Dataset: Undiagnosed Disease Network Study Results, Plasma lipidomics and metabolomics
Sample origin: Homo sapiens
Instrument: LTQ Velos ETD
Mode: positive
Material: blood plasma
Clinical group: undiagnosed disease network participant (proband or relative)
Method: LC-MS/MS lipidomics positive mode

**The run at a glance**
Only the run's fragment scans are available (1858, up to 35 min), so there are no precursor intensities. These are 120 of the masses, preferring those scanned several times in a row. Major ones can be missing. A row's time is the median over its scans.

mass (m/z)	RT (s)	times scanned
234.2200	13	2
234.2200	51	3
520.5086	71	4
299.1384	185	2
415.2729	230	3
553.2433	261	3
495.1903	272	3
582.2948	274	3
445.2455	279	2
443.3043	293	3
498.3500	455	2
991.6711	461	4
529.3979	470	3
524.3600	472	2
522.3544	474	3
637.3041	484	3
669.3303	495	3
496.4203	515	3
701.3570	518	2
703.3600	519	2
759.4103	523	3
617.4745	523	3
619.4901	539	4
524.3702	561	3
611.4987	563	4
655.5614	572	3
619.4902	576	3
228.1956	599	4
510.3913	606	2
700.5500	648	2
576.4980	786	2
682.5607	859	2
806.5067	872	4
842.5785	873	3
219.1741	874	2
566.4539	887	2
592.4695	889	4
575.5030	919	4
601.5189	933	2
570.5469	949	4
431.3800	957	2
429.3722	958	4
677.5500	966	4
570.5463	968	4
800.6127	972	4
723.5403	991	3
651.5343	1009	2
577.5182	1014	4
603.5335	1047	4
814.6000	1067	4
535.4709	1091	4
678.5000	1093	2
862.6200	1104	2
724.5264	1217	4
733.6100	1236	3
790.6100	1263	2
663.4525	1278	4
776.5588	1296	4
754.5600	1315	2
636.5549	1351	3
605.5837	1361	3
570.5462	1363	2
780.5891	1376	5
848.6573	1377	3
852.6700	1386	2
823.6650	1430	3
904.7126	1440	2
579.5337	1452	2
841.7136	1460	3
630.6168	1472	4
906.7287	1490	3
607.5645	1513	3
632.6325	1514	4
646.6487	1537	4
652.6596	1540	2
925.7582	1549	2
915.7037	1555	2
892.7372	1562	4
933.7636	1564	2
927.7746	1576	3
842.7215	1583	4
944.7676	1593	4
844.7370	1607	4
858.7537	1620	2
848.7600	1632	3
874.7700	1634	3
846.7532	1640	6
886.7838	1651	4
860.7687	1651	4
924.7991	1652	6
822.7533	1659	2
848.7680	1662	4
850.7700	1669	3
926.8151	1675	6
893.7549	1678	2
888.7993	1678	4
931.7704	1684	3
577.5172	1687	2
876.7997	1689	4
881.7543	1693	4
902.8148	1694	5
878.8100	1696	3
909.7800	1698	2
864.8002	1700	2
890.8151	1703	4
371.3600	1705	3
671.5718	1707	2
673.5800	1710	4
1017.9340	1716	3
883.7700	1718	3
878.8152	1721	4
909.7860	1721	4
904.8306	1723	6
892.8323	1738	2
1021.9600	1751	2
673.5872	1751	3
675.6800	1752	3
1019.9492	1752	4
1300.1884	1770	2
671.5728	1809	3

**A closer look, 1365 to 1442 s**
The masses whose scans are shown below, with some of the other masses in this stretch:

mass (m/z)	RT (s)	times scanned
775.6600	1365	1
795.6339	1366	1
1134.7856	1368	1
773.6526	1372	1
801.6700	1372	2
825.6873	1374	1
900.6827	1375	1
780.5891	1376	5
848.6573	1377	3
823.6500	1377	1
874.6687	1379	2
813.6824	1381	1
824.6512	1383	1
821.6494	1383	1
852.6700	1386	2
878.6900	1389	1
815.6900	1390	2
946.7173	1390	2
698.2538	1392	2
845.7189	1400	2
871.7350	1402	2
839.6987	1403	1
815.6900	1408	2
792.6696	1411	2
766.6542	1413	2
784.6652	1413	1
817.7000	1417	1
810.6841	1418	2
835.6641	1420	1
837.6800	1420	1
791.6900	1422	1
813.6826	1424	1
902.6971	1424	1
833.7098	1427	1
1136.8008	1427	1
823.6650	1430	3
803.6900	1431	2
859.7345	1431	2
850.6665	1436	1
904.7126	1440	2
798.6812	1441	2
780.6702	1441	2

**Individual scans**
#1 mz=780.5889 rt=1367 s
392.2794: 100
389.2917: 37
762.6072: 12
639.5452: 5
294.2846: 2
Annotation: The ion is C45H83NO7P+. Class: Glycerophospholipids. A better scan would help confirm this.
Fragment ions: m/z 389.2917 C24H39NO3+•; m/z 392.2794 C23H38NO4+; m/z 639.5452 C39H76O4P+ (loss of C6H7NO3)

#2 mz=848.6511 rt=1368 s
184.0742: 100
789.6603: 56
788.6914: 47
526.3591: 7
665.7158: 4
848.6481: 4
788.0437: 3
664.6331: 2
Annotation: ether phosphatidylcholine; PC O-42:6; C50H90NO7P; [M+H]+.
Fragment ions: m/z 184.0742 C5H15NO4P+; m/z 848.6481 precursor

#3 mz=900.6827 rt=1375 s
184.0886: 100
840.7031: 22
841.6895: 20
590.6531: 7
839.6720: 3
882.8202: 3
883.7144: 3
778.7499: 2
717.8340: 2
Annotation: Probably PC O-46:8, C54H94NO7P, as [M+H]+. A better scan would help confirm this.

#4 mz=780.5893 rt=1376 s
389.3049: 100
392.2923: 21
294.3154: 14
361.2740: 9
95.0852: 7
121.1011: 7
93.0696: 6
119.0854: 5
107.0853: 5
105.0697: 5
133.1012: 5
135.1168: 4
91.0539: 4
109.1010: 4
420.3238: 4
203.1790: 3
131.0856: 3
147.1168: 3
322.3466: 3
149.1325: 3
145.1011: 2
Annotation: The ion is C45H83NO7P+. Class: Glycerophospholipids.
Fragment ions: m/z 91.0539 C7H7+; m/z 93.0696 C7H9+; m/z 95.0852 C7H11+; m/z 105.0697 C8H9+; m/z 107.0853 C8H11+; m/z 119.0854 C9H11+; m/z 121.1011 C9H13+; m/z 133.1012 C10H13+; m/z 135.1168 C10H15+; m/z 294.3154 C20H40N+; m/z 361.2740 C23H37O3+; m/z 389.3049 C25H41O3+; m/z 392.2923 C20H43NO4P+

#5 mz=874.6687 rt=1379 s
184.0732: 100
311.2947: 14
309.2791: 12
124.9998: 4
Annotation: Lipid: PC O-44:7 (C52H92NO7P, [M+H]+).
Fragment ions: m/z 124.9998 C2H6O4P+; m/z 184.0732 C5H15NO4P+; m/z 309.2791 C20H37O2+; m/z 311.2947 C20H39O2+

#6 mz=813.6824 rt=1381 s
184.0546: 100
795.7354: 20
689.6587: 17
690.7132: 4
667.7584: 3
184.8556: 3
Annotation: Best ion formula, uncertain: C47H94N2O6P+. A better scan would help confirm this. Much of the strong signal is not assigned to this ion.

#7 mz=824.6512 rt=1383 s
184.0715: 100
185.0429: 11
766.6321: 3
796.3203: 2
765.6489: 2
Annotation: The ion is C48H91NO7P+.

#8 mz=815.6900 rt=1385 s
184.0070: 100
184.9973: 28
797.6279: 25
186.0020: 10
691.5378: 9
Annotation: Best ion formula, uncertain: C47H94N2O6P+. The selected precursor is its M+2 isotope peak.

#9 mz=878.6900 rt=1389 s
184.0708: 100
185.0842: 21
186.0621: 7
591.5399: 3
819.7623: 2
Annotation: Best ion formula, uncertain: C52H95NO7P+. The selected precursor is its M+2 isotope peak.

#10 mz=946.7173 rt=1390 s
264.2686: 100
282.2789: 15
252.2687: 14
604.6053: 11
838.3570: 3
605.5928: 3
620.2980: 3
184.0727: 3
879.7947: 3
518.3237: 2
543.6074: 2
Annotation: Ion C52H100NO13+, likely [M+H]+ of C52H99NO13; structure open.
Fragment ions: m/z 252.2687 C17H34N+; m/z 264.2686 C18H34N+; m/z 282.2789 C18H36NO+

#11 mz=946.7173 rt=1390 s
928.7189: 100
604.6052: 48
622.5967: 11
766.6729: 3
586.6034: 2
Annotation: The ion is C52H100NO13+. A better scan would help confirm this.

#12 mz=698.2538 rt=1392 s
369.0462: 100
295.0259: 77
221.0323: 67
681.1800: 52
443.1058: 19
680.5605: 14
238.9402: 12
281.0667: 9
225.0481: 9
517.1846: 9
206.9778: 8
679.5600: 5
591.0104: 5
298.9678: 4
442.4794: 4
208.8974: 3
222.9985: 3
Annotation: Reads as siloxane background ion. A better scan would help confirm this.

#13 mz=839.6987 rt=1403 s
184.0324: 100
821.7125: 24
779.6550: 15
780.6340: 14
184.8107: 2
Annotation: The ion is C49H96N2O6P+. A better scan would help confirm this.

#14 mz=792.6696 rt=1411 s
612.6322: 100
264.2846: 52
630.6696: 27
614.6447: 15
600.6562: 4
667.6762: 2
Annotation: The ion is C48H90NO7+. A better scan would help confirm this.

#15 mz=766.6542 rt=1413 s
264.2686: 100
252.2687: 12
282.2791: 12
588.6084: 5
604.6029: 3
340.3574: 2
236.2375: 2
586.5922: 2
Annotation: Ion C46H88NO7+, likely [M+H-H2O]+ of C46H89NO8; structure open. Class: Sphingolipids.
Fragment ions: m/z 252.2687 C17H34N+; m/z 264.2686 C18H34N+; m/z 282.2791 C18H36NO+; m/z 588.6084 C40H78NO+ (loss of C6H10O6)

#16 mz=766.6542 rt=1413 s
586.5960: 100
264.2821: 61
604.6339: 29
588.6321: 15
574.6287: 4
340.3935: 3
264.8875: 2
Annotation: Best ion formula, uncertain: C46H88NO7+.

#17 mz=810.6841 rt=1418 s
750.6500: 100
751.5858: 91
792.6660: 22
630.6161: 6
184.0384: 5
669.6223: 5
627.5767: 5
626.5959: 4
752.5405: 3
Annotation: Best ion formula, uncertain: C48H92NO8+. A better scan would help confirm this. Much of the strong signal is not assigned to this ion.

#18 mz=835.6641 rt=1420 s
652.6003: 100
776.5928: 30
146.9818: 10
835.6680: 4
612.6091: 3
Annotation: Lipid SM 42:2;O2 (C47H93N2O6P, [M+Na]+); chains and positions are not fixed.
Fragment ions: m/z 146.9818 C2H5NaO4P+; m/z 776.5928 C44H84NNaO6P+ (loss of C3H9N); m/z 835.6680 precursor

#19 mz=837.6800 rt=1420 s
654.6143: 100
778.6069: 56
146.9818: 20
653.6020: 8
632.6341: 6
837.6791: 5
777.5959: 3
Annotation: Probably SM 42:1;O2, C47H95N2O6P, as [M+Na]+.
Fragment ions: m/z 146.9818 C2H5NaO4P+; m/z 632.6341 C42H82NO2+; m/z 654.6143 C42H81NNaO2+ (loss of C5H14NO4P); m/z 778.6069 C44H86NNaO6P+ (loss of C3H9N); m/z 837.6791 precursor

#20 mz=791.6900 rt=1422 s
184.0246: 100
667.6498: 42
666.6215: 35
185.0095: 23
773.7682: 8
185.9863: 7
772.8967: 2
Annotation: Best ion formula, uncertain: C45H94N2O6P+. The selected precursor is its M+2 isotope peak.

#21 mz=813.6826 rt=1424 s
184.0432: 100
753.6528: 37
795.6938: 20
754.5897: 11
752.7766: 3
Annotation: Appears at about the same time as scan 18, and together they fit one molecule, C47H93N2O6P, as [M+Na]+ there and [M+H]+ here. The ion is then C47H94N2O6P+.
Fragment ions: m/z 753.6528 C46H90O5P+ (loss of CH4N2O)

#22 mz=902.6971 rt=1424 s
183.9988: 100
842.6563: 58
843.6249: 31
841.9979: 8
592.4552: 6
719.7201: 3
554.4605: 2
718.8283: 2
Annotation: Best ion formula, uncertain: C54H97NO7P+. A better scan would help confirm this.

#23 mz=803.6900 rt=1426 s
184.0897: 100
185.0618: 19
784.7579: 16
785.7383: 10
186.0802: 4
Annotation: Best ion formula, uncertain: C46H94N2O6P+. The selected precursor is its M+2 isotope peak.

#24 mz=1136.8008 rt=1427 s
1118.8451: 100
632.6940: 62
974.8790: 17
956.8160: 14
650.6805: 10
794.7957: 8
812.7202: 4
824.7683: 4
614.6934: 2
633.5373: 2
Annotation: Best ion formula, uncertain: C60H114NO18+. A better scan would help confirm this. Much of the strong signal is not assigned to this ion.

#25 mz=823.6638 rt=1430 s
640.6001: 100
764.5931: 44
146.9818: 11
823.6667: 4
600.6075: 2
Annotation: Ion C46H93N2NaO6P+, likely [M+Na]+ of C46H93N2O6P; structure open.
Fragment ions: m/z 146.9818 C2H5NaO4P+; m/z 764.5931 C43H84NNaO6P+ (loss of C3H9N); m/z 823.6667 precursor

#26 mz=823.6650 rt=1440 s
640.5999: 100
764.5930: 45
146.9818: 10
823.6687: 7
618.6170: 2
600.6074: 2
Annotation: Ion C46H93N2NaO6P+, likely [M+Na]+ of C46H93N2O6P; structure open. Class: Sphingolipids.
Fragment ions: m/z 146.9818 C2H5NaO4P+; m/z 764.5930 C43H84NNaO6P+ (loss of C3H9N); m/z 823.6687 precursor

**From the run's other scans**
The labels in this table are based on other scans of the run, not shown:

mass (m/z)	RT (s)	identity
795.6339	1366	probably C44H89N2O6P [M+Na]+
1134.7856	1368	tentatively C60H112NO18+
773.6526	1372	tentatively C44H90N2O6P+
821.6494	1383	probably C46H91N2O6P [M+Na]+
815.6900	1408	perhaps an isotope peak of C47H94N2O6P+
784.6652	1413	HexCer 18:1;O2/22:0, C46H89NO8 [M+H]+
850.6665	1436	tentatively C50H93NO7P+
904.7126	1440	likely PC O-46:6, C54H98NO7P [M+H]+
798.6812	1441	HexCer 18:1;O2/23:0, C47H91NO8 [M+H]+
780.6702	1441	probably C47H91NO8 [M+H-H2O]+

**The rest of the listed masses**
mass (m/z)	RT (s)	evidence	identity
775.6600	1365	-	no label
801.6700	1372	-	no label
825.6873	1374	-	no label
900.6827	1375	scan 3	likely PC O-46:8, C54H94NO7P [M+H]+
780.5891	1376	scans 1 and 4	probably C45H83NO7P+
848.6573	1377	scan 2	PC O-42:6, C50H90NO7P [M+H]+
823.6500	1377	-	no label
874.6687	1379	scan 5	PC O-44:7, C52H92NO7P [M+H]+
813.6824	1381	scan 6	tentatively C47H94N2O6P+ (the spectrum may be mixed)
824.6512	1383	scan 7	probably C48H91NO7P+
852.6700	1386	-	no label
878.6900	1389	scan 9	perhaps an isotope peak of C52H95NO7P+
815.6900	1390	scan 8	perhaps an isotope peak of C47H94N2O6P+
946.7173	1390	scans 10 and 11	probably C52H99NO13 [M+H]+
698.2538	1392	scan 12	probably a siloxane background ion
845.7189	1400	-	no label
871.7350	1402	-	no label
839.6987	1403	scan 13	probably C49H96N2O6P+
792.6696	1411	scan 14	probably C48H90NO7+
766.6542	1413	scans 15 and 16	probably C46H89NO8 [M+H-H2O]+
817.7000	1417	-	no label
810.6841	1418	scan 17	tentatively C48H92NO8+ (the spectrum may be mixed)
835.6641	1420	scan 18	SM 42:2;O2, C47H93N2O6P [M+Na]+
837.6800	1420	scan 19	likely SM 42:1;O2, C47H95N2O6P [M+Na]+
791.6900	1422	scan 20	perhaps an isotope peak of C45H94N2O6P+
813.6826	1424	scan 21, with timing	probably [M+H]+ of the molecule that gives 835.6641 (SM 42:2;O2)
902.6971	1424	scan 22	tentatively C54H97NO7P+
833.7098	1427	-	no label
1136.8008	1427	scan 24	tentatively C60H114NO18+ (the spectrum may be mixed)
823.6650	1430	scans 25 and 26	probably C46H93N2O6P [M+Na]+
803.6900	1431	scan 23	perhaps an isotope peak of C46H94N2O6P+
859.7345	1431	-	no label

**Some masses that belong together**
- At 1420 s, 2 masses probably come from one molecule, SM 42:2;O2 (C47H93N2O6P): 835.6641 [M+Na]+ and 813.6826 [M+H]+.